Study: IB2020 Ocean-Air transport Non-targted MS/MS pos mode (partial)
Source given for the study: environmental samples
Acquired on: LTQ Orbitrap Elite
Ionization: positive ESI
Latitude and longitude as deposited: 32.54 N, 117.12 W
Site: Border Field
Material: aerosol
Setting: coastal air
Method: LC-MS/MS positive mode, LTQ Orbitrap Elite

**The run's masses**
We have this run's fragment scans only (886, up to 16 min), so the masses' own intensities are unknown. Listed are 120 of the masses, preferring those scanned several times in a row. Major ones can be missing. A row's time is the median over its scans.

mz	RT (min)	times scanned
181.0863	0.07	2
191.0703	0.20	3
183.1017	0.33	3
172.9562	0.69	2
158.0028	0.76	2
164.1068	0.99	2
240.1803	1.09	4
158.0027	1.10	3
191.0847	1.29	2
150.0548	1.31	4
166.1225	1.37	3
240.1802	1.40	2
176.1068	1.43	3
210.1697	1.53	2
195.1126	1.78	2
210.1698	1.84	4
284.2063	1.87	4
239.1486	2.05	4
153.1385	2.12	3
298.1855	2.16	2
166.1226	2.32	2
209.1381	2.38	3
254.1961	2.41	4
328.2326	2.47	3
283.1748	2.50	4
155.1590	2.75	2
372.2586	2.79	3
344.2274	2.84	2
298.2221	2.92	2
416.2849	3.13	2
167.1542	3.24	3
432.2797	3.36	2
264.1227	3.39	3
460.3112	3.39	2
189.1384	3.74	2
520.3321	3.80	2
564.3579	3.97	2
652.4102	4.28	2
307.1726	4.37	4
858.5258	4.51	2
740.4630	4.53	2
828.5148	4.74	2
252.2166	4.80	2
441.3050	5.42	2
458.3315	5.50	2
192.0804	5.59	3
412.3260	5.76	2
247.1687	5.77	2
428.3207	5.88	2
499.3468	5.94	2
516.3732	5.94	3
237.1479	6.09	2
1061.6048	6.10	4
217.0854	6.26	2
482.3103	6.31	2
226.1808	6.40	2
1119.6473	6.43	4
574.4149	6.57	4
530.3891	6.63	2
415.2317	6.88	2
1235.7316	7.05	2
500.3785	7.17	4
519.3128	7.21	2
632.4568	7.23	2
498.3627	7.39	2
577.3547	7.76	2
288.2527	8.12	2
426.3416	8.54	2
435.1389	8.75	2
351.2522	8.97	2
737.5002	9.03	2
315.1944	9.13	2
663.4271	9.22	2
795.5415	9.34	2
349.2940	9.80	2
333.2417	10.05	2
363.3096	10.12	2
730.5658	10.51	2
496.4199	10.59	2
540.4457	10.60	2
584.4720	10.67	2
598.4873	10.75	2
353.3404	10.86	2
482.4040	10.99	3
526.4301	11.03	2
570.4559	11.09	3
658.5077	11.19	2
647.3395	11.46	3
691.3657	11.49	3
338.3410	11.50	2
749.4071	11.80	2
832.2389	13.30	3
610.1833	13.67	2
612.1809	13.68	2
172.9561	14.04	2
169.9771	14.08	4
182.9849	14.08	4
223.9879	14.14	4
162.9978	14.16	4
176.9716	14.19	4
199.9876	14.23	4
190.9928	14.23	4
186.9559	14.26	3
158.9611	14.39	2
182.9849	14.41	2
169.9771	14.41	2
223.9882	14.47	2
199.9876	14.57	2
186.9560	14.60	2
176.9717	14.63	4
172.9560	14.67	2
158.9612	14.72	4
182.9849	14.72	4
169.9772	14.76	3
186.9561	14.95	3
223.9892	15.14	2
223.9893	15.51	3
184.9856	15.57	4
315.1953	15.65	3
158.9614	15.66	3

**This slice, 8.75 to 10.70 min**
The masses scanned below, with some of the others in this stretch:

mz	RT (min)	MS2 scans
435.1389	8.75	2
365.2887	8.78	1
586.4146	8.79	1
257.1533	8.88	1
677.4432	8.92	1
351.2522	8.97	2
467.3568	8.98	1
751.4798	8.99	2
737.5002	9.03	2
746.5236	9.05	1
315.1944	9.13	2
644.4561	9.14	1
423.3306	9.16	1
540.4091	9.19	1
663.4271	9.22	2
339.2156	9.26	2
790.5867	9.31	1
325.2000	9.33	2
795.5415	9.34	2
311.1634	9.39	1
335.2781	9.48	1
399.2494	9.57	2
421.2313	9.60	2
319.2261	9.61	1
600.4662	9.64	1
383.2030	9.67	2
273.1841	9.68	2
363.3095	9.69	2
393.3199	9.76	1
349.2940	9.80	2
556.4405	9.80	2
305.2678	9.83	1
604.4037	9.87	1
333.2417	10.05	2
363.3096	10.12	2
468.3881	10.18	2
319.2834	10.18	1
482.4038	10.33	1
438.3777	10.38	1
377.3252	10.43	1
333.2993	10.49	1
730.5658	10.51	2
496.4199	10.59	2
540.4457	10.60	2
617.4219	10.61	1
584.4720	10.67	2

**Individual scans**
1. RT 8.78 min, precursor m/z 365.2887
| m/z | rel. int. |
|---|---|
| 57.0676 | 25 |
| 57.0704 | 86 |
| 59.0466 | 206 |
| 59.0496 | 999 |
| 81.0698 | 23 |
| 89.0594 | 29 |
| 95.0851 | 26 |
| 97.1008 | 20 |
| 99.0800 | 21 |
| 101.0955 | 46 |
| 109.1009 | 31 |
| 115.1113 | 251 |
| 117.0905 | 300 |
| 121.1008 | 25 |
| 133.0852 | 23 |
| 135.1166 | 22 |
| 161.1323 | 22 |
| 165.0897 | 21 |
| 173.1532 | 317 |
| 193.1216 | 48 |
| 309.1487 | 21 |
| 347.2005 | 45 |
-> C19H41O6+; most likely C19H40O6 as [M+H]+. No structure assigned. Class: Organooxygen compounds.
Peak formulas, by exact mass: 57.0704: C4H9+; 59.0496: C3H7O+; 101.0955: C6H13O+; 115.1113: C7H15O+; 117.0905: C6H13O2+; 173.1532: C10H21O2+ (loss of C9H20O4); 193.1216: C12H17O2+
Chance of each structure for C19H40O6 [M+H]+: 5,8,11,14-tetramethyl-4,7,10,13,16-pentaoxaicosan-2-ol, CCCCOCC(C)OCC(C)OCC(C)OCC(C)OCC(C)O, p=0.11; CCCCOC(C)COC(C)COC(C)COC(C)COC(C)CO, p=0.10; CC(C)COC(C)COC(C)COC(C)COC(C)COC(C)CO, p=0.05; none of these, p=0.74

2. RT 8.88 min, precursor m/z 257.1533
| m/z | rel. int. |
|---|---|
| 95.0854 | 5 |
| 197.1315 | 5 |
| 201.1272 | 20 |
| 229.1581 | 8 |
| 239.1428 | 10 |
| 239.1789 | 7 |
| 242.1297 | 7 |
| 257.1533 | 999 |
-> The ion is C17H21O2+.
Peak formulas, by exact mass: 95.0854: C7H11+ (loss of C10H10O2); 197.1315: C15H17+ (loss of C2H4O2); 201.1272: C14H17O+ (loss of C3H4O); 229.1581: C16H21O+ (loss of CO); 239.1428: C17H19O+ (loss of H2O); 242.1297: C16H18O2+•; 257.1533: precursor

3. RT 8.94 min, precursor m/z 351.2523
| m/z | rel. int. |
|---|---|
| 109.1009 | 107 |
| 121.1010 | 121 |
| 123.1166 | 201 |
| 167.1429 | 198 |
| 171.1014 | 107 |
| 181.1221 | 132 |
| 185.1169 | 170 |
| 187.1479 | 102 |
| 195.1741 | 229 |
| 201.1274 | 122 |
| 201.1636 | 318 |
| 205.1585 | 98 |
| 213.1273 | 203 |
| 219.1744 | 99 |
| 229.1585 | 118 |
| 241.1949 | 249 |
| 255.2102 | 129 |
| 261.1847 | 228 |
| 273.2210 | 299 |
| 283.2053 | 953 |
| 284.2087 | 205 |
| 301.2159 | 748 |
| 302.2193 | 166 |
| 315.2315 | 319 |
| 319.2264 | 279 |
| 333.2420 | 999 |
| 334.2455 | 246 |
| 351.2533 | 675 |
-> The ion is C21H35O4+. Class: Prenol lipids.
Peak formulas, by exact mass: 109.1009: C8H13+; 121.1010: C9H13+; 123.1166: C9H15+; 167.1429: C11H19O+ (loss of C10H16O3); 171.1014: C9H15O3+ (loss of C12H20O); 181.1221: C11H17O2+ (loss of C10H18O2); 185.1169: C10H17O3+ (loss of C11H18O); 187.1479: C14H19+ (loss of C7H16O4); 195.1741: C13H23O+ (loss of C8H12O3); 201.1636: C15H21+ (loss of C6H14O4); 205.1585: C14H21O+ (loss of C7H14O3); 219.1744: C15H23O+ (loss of C6H12O3); 241.1949: C18H25+; 255.2102: C19H27+; 261.1847: C17H25O2+ (loss of C4H10O2); 273.2210: C19H29O+ (loss of C2H6O3); 283.2053: C20H27O+; 301.2159: C20H29O2+; 315.2315: C21H31O2+ (loss of 2 H2O); 319.2264: C20H31O3+ (loss of CH4O); 333.2420: C21H33O3+ (loss of H2O); 351.2533: precursor

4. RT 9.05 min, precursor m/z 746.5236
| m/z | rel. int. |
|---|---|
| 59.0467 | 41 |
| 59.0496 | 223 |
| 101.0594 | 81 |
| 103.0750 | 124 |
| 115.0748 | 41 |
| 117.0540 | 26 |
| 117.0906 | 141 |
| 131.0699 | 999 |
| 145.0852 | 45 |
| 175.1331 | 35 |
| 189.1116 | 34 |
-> C36H76NO14+; most likely C36H72O14 as [M+NH4]+. No structure assigned.
Peak formulas, by exact mass: 59.0496: C3H7O+; 101.0594: C5H9O2+; 103.0750: C5H11O2+; 115.0748: C6H11O2+; 117.0906: C6H13O2+; 131.0699: C6H11O3+; 145.0852: C7H13O3+
Chance of each structure for C36H72O14 [M+NH4]+: CC(O)COC(C)COC(C)COC(C)COC(C)COC(C)COC(C)COC(C)COC(C)COC(C)COC(C)COC(C)C(=O)O (in silico), p=0.10; CC(O)COC(C)COC(C)COC(C)COC(C)COC(C)COC(C)COC(C)COC(C)COC(C)COC(C)COCCC(=O)O, p=0.05; none of these, p=0.85

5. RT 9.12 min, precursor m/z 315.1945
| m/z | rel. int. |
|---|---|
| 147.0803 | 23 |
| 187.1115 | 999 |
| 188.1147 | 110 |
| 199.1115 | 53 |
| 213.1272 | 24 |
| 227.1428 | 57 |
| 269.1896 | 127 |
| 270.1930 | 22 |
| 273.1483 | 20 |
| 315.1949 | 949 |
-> Level 2: 1,4a-dimethyl-9-oxo-7-propan-2-yl-3,4,10,10a-tetrahydro-2H-phenanthrene-1-carboxylic acid | C20H26O3 | [M+H]+ | CC(C)c1ccc2c(c1)C(=O)CC1C(C)(C(=O)O)CCCC21C. (Lipids and lipid-like molecules / Prenol lipids).
Peak formulas, by exact mass: 147.0803: C10H11O+ (loss of C10H16O2); 187.1115: C13H15O+ (loss of C7H12O2); 199.1115: C14H15O+ (loss of C6H12O2); 213.1272: C15H17O+ (loss of C5H10O2); 227.1428: C16H19O+ (loss of C4H8O2); 269.1896: C19H25O+ (loss of CH2O2); 273.1483: C17H21O3+ (loss of C3H6); 315.1949: precursor

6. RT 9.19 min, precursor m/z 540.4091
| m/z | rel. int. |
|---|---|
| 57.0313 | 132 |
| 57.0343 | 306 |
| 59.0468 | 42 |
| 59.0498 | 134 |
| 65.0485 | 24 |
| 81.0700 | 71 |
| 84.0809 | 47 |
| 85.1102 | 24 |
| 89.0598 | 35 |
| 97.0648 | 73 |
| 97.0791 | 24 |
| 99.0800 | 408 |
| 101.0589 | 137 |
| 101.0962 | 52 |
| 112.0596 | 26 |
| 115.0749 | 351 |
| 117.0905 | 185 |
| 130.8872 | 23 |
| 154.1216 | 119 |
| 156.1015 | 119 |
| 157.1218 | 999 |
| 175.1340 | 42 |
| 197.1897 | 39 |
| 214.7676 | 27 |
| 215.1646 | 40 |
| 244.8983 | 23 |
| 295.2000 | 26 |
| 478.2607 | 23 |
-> C27H58NO9+; most likely C27H54O9 as [M+NH4]+. No structure assigned. Class: Organooxygen compounds.
Peak formulas, by exact mass: 57.0343: C3H5O+; 59.0498: C3H7O+; 81.0700: C6H9+; 97.0648: C6H9O+; 99.0800: C6H11O+; 101.0589: C5H9O2+; 101.0962: C6H13O+; 115.0749: C6H11O2+; 117.0905: C6H13O2+; 154.1216: C9H16NO+; 156.1015: C8H14NO2+; 157.1218: C9H17O2+
Chance of each structure for C27H54O9 [M+NH4]+: C=CCOCC(C)OCC(C)OCC(C)OCC(C)OCC(C)OCC(C)OCC(C)OCC(C)O (in silico), p=0.09; C=CCOC(C)COC(C)COC(C)COC(C)COC(C)COC(C)COC(C)COC(C)CO (in silico), p=0.08; none of these, p=0.83

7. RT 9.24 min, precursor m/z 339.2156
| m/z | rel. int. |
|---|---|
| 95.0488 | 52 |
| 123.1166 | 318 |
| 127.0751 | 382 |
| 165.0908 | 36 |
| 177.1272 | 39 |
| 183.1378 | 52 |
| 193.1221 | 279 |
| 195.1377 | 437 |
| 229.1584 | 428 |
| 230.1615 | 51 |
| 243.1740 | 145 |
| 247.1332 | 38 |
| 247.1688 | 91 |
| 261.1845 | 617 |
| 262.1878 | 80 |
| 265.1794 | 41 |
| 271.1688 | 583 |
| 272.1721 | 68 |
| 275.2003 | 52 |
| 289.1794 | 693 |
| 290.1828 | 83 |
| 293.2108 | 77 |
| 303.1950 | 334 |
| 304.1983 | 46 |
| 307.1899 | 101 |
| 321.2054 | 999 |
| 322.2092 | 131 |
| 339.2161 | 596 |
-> The ion is C19H31O5+.
Peak formulas, by exact mass: 95.0488: C6H7O+; 123.1166: C9H15+; 127.0751: C7H11O2+; 183.1378: C11H19O2+ (loss of C8H12O3); 193.1221: C12H17O2+ (loss of C7H14O3); 195.1377: C12H19O2+ (loss of C7H12O3); 229.1584: C16H21O+; 243.1740: C17H23O+; 247.1688: C16H23O2+ (loss of C3H8O3); 261.1845: C17H25O2+ (loss of C2H6O3); 265.1794: C16H25O3+ (loss of C3H6O2); 271.1688: C18H23O2+; 275.2003: C18H27O2+ (loss of CH2O2 + H2O); 289.1794: C18H25O3+; 293.2108: C18H29O3+ (loss of CH2O2); 303.1950: C19H27O3+ (loss of 2 H2O); 307.1899: C18H27O4+ (loss of CH4O); 321.2054: C19H29O4+ (loss of H2O); 339.2161: precursor

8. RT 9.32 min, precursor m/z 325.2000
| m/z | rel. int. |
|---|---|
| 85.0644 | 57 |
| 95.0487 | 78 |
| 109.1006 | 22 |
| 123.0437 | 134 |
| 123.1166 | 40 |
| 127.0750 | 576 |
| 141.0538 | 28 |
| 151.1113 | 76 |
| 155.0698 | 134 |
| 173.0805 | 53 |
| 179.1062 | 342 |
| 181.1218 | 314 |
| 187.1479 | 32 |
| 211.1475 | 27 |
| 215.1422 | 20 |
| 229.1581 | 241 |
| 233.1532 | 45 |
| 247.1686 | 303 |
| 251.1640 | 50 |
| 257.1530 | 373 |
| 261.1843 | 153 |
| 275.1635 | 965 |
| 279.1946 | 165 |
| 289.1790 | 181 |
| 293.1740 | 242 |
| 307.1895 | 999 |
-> The ion is C18H29O5+.
Peak formulas, by exact mass: 85.0644: C5H9O+; 95.0487: C6H7O+; 123.0437: C7H7O2+; 123.1166: C9H15+; 127.0750: C7H11O2+ (loss of C11H18O3); 151.1113: C10H15O+ (loss of C8H14O4); 155.0698: C8H11O3+ (loss of C10H18O2); 173.0805: C8H13O4+ (loss of C10H16O); 179.1062: C11H15O2+ (loss of C7H14O3); 181.1218: C11H17O2+ (loss of C7H12O3); 229.1581: C16H21O+; 233.1532: C15H21O2+ (loss of C3H8O3); 247.1686: C16H23O2+ (loss of C2H6O3); 251.1640: C15H23O3+ (loss of C3H6O2); 257.1530: C17H21O2+; 261.1843: C17H25O2+ (loss of CH2O2 + H2O); 275.1635: C17H23O3+; 279.1946: C17H27O3+ (loss of CH2O2); 289.1790: C18H25O3+ (loss of 2 H2O); 293.1740: C17H25O4+ (loss of CH4O); 307.1895: C18H27O4+ (loss of H2O)

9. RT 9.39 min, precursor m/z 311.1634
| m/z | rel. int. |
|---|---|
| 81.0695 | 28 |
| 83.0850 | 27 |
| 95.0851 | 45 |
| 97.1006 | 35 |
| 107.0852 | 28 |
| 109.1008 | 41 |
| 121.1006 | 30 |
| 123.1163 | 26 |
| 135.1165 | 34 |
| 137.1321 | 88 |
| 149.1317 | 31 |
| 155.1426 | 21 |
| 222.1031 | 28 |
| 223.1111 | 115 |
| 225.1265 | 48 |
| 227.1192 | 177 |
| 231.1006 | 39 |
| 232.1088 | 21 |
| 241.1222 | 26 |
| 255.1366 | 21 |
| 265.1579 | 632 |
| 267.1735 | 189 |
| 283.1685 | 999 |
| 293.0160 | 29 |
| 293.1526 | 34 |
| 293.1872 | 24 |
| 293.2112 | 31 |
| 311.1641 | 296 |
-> The ion is C20H23O3+.
Peak formulas, by exact mass: 95.0851: C7H11+; 109.1008: C8H13+; 137.1321: C10H17+ (loss of C10H6O3); 223.1111: C16H15O+ (loss of C4H8O2); 225.1265: C16H17O+ (loss of C4H6O2); 265.1579: C19H21O+ (loss of CH2O2); 267.1735: C19H23O+ (loss of CO2); 283.1685: C19H23O2+ (loss of CO); 311.1641: precursor

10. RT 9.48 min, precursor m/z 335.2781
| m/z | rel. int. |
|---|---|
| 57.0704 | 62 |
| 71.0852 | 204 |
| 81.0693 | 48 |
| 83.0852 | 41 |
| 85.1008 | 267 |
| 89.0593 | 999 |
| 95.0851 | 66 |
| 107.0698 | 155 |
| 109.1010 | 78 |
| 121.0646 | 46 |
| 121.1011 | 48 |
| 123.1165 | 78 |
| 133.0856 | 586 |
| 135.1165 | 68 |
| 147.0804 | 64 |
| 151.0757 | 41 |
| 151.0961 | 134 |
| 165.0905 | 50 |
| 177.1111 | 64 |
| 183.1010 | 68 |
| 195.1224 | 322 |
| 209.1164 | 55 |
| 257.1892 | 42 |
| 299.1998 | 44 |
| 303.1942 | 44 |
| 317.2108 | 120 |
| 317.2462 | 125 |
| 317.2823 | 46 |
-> C18H39O5+; most likely C18H38O5 as [M+H]+. No structure assigned. Class: Organooxygen compounds.
Peak formulas, by exact mass: 57.0704: C4H9+; 71.0852: C5H11+; 81.0693: C6H9+; 83.0852: C6H11+; 85.1008: C6H13+; 95.0851: C7H11+; 107.0698: C4H11O3+; 109.1010: C8H13+; 121.0646: C8H9O+; 121.1011: C9H13+; 123.1165: C9H15+; 135.1165: C10H15+; 151.0961: C6H15O4+ (loss of C12H24O); 195.1224: C8H19O5+ (loss of C10H20)

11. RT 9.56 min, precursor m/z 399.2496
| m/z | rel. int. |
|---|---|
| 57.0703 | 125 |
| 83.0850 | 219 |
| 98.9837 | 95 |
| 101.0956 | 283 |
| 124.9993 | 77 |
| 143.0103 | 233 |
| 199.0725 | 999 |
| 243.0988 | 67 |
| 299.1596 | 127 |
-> Putatively Tri(butoxyethyl)phosphate (C18H39O7P, [M+H]+): CCCCOCCOP(=O)(OCCOCCCC)OCCOCCCC Stereochemistry is not determined. Compound class: Organic acids and derivatives > Organic phosphoric acids and derivatives.
Peak formulas, by exact mass: 57.0703: C4H9+ (*CCCC); 83.0850: C6H11+; 98.9837: H4O4P+; 101.0956: C6H13O+ (*CCOCCCC); 124.9993: C2H6O4P+; 143.0103: C2H8O5P+; 199.0725: C6H16O5P+; 243.0988: C8H20O6P+ (loss of C10H20O)

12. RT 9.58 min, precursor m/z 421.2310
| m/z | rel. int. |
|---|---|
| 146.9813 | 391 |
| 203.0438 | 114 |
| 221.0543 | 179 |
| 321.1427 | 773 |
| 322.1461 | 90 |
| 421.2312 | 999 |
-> Appears at about the same time as scan 11, and together they fit one molecule, C18H39O7P, as [M+H]+ there and [M+Na]+ here. That would make the ion C18H39NaO7P+.
Peak formulas, by exact mass: 146.9813: C2H5NaO4P+; 203.0438: C6H13NaO4P+; 221.0543: C6H15NaO5P+; 321.1427: C12H27NaO6P+ (loss of C6H12O); 421.2312: precursor
Chance of each structure for C18H39O7P [M+Na]+: Tri(butoxyethyl)phosphate, CCCCOCCOP(=O)(OCCOCCCC)OCCOCCCC, p=0.17; none of these, p=0.83

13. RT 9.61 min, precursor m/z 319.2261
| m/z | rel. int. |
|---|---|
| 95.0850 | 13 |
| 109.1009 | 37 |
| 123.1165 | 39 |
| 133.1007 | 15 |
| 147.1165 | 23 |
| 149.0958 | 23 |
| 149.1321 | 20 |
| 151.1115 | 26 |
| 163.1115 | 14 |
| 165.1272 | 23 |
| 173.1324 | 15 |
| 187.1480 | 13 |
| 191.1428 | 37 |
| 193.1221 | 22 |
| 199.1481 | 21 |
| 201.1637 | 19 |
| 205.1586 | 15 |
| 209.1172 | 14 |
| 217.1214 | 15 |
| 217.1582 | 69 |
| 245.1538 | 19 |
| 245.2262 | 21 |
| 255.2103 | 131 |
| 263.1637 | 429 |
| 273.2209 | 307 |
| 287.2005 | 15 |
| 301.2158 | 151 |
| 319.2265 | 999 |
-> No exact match. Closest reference: 7-hydroxy-1,4a-dimethyl-9-oxo-7-propan-2-yl-2,3,4,4b,5,6,10,10a-octahydrophenanthrene-1-carboxylic acid, CC(C)C1(O)C=C2C(=O)CC3C(C)(C(=O)O)CCCC3(C)C2CC1 ([M+H-H2O]+ 317.2111), shifted by +2.0157 (+H2). (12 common, 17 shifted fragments) Ion formula C20H31O3+. The formula is firmer than the structure.
Peak formulas, by exact mass: 95.0850: C7H11+; 109.1009: C8H13+; 123.1165: C9H15+ (loss of C11H16O3); 133.1007: C10H13+ (loss of C10H18O3); 147.1165: C11H15+ (loss of C9H16O3); 149.0958: C10H13O+ (loss of C10H18O2); 149.1321: C11H17+ (loss of C9H14O3); 151.1115: C10H15O+ (loss of C10H16O2); 163.1115: C11H15O+ (loss of C9H16O2); 165.1272: C11H17O+ (loss of C9H14O2); 173.1324: C13H17+ (loss of C7H14O3); 187.1480: C14H19+ (loss of C6H12O3); 191.1428: C13H19O+ (loss of C7H12O2); 199.1481: C15H19+ (loss of C5H12O3); 201.1637: C15H21+ (loss of C5H10O3); 217.1582: C15H21O+ (loss of C5H10O2); 245.1538: C16H21O2+ (loss of C4H10O); 245.2262: C18H29+ (loss of C2H2O3); 255.2103: C19H27+ (loss of CH2O2 + H2O); 263.1637: C16H23O3+ (loss of C4H8); 273.2209: C19H29O+ (loss of CH2O2); 301.2158: C20H29O2+ (loss of H2O); 319.2265: precursor

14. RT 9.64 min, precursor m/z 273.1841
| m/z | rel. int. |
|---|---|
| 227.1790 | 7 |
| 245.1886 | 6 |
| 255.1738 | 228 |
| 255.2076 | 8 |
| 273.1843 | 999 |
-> C18H25O2+; most likely C18H24O2 as [M+H]+. No structure assigned.
Peak formulas, by exact mass: 255.1738: C18H23O+ (loss of H2O); 273.1843: precursor
Chance of each structure for C18H24O2 [M+H]+: Galaxolidone, CC1COC(=O)c2cc3c(cc21)C(C)(C)C(C)C3(C)C, p=0.21; none of these, p=0.79

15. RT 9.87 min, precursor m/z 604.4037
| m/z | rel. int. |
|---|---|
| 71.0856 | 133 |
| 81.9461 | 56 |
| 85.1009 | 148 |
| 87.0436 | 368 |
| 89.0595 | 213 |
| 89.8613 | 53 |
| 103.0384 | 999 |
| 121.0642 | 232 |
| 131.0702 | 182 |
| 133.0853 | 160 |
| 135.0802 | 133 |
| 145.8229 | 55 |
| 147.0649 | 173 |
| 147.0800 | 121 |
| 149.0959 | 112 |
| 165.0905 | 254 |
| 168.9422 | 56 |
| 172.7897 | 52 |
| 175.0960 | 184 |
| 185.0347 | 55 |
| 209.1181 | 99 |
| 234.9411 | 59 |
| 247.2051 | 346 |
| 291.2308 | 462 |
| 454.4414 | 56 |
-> [M+NH4]+ of C31H54O10; a weak lead is CCCCCCCCCc1ccc(OCCOCCOCCOCCOCCOCCOCCOCC(=O)O)cc1 or something close to it. Class: Phenol ethers.
Peak formulas, by exact mass: 71.0856: C5H11+; 85.1009: C6H13+; 87.0436: C4H7O2+; 89.0595: C4H9O2+; 103.0384: C4H7O3+; 121.0642: C8H9O+; 131.0702: C6H11O3+; 133.0853: C6H13O3+; 135.0802: C9H11O+; 147.0649: C6H11O4+; 147.0800: C10H11O+; 149.0959: C10H13O+; 165.0905: C10H13O2+; 175.0960: C8H15O4+; 247.2051: C17H27O+; 291.2308: C19H31O2+
Chance of each structure for C31H54O10 [M+NH4]+: CCCCCCCCCc1ccc(OCCOCCOCCOCCOCCOCCOCCOCC(=O)O)cc1, p=0.39; CCC(C)CCC(CC)c1ccc(OCCOCCOCCOCCOCCOCCOCCOCC(=O)O)cc1, p=0.05; CCCCCCC(C)(C)c1ccc(OCCOCCOCCOCCOCCOCCOCCOCC(=O)O)cc1 (in silico), p=0.03; none of these, p=0.53

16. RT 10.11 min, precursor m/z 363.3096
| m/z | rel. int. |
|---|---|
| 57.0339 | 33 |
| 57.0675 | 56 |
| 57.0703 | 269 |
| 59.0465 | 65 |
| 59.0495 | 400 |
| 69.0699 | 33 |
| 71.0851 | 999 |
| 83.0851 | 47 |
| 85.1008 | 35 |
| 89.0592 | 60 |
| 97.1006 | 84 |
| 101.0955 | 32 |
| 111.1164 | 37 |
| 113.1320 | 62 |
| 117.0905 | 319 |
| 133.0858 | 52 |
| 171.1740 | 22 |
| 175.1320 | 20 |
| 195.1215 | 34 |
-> C20H43O5+; most likely C20H42O5 as [M+H]+. No structure assigned. Class: Organooxygen compounds.
Peak formulas, by exact mass: 57.0703: C4H9+; 59.0495: C3H7O+; 71.0851: C5H11+; 83.0851: C6H11+; 97.1006: C7H13+; 113.1320: C8H17+; 117.0905: C6H13O2+
Chance of each structure for C20H42O5 [M+H]+: CCCCC(CC)COCC(C)OCC(C)OCC(C)OCC(C)O, p=0.24; CCCCCCCCOCC(C)OCC(C)OCC(C)OCC(C)O, p=0.18; CCCCC(CC)COC(C)COC(C)COC(C)COC(C)CO, p=0.06; 3,6,9,12-Tetraoxatetracosan-1-ol, CCCCCCCCCCCCOCCOCCOCCOCCO, p=0.06; 2-[2-[2-(2-octoxypropoxy)propoxy]propoxy]propan-1-ol, CCCCCCCCOC(C)COC(C)COC(C)COC(C)CO, p=0.05; none of these, p=0.41

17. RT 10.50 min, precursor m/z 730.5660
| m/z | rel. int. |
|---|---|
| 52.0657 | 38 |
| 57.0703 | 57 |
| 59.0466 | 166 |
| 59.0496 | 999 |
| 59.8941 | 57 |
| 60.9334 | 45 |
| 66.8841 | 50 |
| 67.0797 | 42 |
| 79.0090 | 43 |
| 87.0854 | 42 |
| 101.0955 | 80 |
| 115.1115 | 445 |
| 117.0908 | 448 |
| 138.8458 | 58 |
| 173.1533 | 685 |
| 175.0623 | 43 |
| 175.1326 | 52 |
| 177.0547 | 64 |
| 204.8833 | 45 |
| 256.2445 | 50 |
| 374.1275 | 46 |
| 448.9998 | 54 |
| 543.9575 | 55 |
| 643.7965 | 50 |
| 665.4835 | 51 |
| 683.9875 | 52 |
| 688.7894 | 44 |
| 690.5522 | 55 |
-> C37H80NO12+; most likely C37H76O12 as [M+NH4]+. No structure assigned. Class: Organooxygen compounds.
Peak formulas, by exact mass: 57.0703: C4H9+; 59.0496: C3H7O+; 101.0955: C6H13O+; 115.1115: C7H15O+; 117.0908: C6H13O2+; 173.1533: C10H21O2+; 175.1326: C9H19O3+; 177.0547: C10H9O3+
Chance of each structure for C37H76O12 [M+NH4]+: CCCCOCC(C)OCC(C)OCC(C)OCC(C)OCC(C)OCC(C)OCC(C)OCC(C)OCC(C)OCC(C)OCC(C)O, p=0.34; CCCCOC(C)COC(C)COC(C)COC(C)COC(C)COC(C)COC(C)COC(C)COC(C)COC(C)COC(C)CO, p=0.23; CCCCOCCCOCCCOCCCOCCCOCCCOCCCOCCCOCCCOCCCOCCCOCCCO, p=0.04; none of these, p=0.39

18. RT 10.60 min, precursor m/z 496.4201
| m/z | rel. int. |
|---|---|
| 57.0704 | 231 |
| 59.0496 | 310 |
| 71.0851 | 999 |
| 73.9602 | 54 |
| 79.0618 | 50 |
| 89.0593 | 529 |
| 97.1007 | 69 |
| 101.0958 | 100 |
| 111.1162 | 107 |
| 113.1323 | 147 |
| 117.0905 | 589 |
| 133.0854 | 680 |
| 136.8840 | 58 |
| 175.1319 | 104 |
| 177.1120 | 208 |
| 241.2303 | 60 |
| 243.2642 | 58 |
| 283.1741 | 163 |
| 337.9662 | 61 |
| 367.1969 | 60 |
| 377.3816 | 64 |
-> C26H58NO7+; most likely C26H54O7 as [M+NH4]+. No structure assigned. Class: Organooxygen compounds.
Peak formulas, by exact mass: 57.0704: C4H9+; 59.0496: C3H7O+; 71.0851: C5H11+; 97.1007: C7H13+; 101.0958: C6H13O+; 111.1162: C8H15+; 113.1323: C8H17+; 117.0905: C6H13O2+; 175.1319: C9H19O3+; 283.1741: C12H27O7+
Chance of each structure for C26H54O7 [M+NH4]+: 3,6,9,12,15,18-Hexaoxadotriacontan-1-ol, CCCCCCCCCCCCCCOCCOCCOCCOCCOCCOCCO, p=0.24; none of these, p=0.76

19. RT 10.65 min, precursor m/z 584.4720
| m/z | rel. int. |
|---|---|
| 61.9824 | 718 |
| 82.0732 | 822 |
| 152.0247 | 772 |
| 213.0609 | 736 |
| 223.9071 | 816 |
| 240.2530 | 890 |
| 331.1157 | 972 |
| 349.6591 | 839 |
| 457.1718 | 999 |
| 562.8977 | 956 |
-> The ion is C30H66NO9+. This scan alone may not settle the call.

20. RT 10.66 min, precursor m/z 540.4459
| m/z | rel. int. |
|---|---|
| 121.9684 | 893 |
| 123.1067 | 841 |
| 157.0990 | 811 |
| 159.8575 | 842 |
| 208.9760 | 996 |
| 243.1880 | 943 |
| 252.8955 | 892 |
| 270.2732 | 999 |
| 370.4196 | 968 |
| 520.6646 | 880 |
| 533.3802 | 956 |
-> Ion formula probably C28H62NO8+. This scan alone may not settle the call.

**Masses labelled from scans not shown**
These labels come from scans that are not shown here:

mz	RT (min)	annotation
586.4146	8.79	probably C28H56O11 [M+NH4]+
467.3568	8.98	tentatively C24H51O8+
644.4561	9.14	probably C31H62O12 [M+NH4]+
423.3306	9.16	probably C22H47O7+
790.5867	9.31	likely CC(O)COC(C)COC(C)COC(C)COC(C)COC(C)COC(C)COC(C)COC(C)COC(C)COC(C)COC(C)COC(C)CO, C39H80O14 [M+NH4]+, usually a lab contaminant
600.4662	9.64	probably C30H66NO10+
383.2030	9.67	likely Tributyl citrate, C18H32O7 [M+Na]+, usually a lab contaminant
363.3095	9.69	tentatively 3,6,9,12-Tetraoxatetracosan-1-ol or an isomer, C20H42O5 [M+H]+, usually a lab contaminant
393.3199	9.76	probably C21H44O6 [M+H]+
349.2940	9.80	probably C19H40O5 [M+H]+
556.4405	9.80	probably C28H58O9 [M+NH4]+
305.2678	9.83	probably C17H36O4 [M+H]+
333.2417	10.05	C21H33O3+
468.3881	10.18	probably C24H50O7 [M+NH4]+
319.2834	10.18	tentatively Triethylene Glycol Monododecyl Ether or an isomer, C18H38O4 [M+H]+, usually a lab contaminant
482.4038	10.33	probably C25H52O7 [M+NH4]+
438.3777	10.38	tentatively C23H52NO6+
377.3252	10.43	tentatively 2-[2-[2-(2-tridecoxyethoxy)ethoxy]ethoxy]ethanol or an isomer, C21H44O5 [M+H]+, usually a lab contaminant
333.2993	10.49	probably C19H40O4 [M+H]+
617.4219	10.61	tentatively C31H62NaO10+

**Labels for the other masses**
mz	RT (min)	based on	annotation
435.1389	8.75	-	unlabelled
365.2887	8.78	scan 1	probably C19H40O6 [M+H]+
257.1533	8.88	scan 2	C17H21O2+
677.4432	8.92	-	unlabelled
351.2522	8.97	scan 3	C21H35O4+
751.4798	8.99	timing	probably [M+Na]+ of the molecule that gives 746.5236 (C36H72O14)
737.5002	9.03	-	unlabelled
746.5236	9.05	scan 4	probably C36H72O14 [M+NH4]+
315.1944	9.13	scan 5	putatively 1,4a-dimethyl-9-oxo-7-propan-2-yl-3,4,10,10a-tetrahydro-2H-phenanthrene-1-carboxylic acid, C20H26O3 [M+H]+
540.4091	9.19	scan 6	probably C27H54O9 [M+NH4]+
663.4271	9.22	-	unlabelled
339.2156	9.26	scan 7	C19H31O5+
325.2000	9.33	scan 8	C18H29O5+
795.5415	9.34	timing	probably [M+Na]+ of the molecule that gives 790.5867 (C39H80O14), usually a lab contaminant
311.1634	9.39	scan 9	C20H23O3+
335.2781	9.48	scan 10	probably C18H38O5 [M+H]+
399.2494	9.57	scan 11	putatively Tri(butoxyethyl)phosphate, C18H39O7P [M+H]+, usually a lab contaminant
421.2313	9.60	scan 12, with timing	probably [M+Na]+ of the molecule that gives 399.2494 (putatively Tri(butoxyethyl)phosphate), usually a lab contaminant
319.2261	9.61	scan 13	C20H31O3+
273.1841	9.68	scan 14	probably C18H24O2 [M+H]+
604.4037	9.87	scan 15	tentatively CCCCCCCCCc1ccc(OCCOCCOCCOCCOCCOCCOCCOCC(=O)O)cc1 or an isomer, C31H54O10 [M+NH4]+, usually a lab contaminant
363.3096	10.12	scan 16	probably C20H42O5 [M+H]+
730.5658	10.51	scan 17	probably C37H76O12 [M+NH4]+
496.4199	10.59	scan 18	probably C26H54O7 [M+NH4]+
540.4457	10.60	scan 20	tentatively C28H62NO8+
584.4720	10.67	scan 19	probably C30H66NO9+

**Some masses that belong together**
- At 9.05 min, 2 masses probably come from one molecule, C36H72O14: 746.5236 [M+NH4]+ and 751.4798 [M+Na]+.
- At 9.31 min, 2 masses probably come from one molecule, likely CC(O)COC(C)COC(C)COC(C)COC(C)COC(C)COC(C)COC(C)COC(C)COC(C)COC(C)COC(C)COC(C)CO (C39H80O14), usually a lab contaminant: 790.5867 [M+NH4]+ and 795.5415 [M+Na]+.
- At 9.57 min, 2 masses probably come from one molecule, putatively Tri(butoxyethyl)phosphate (C18H39O7P), usually a lab contaminant: 399.2494 [M+H]+ and 421.2313 [M+Na]+.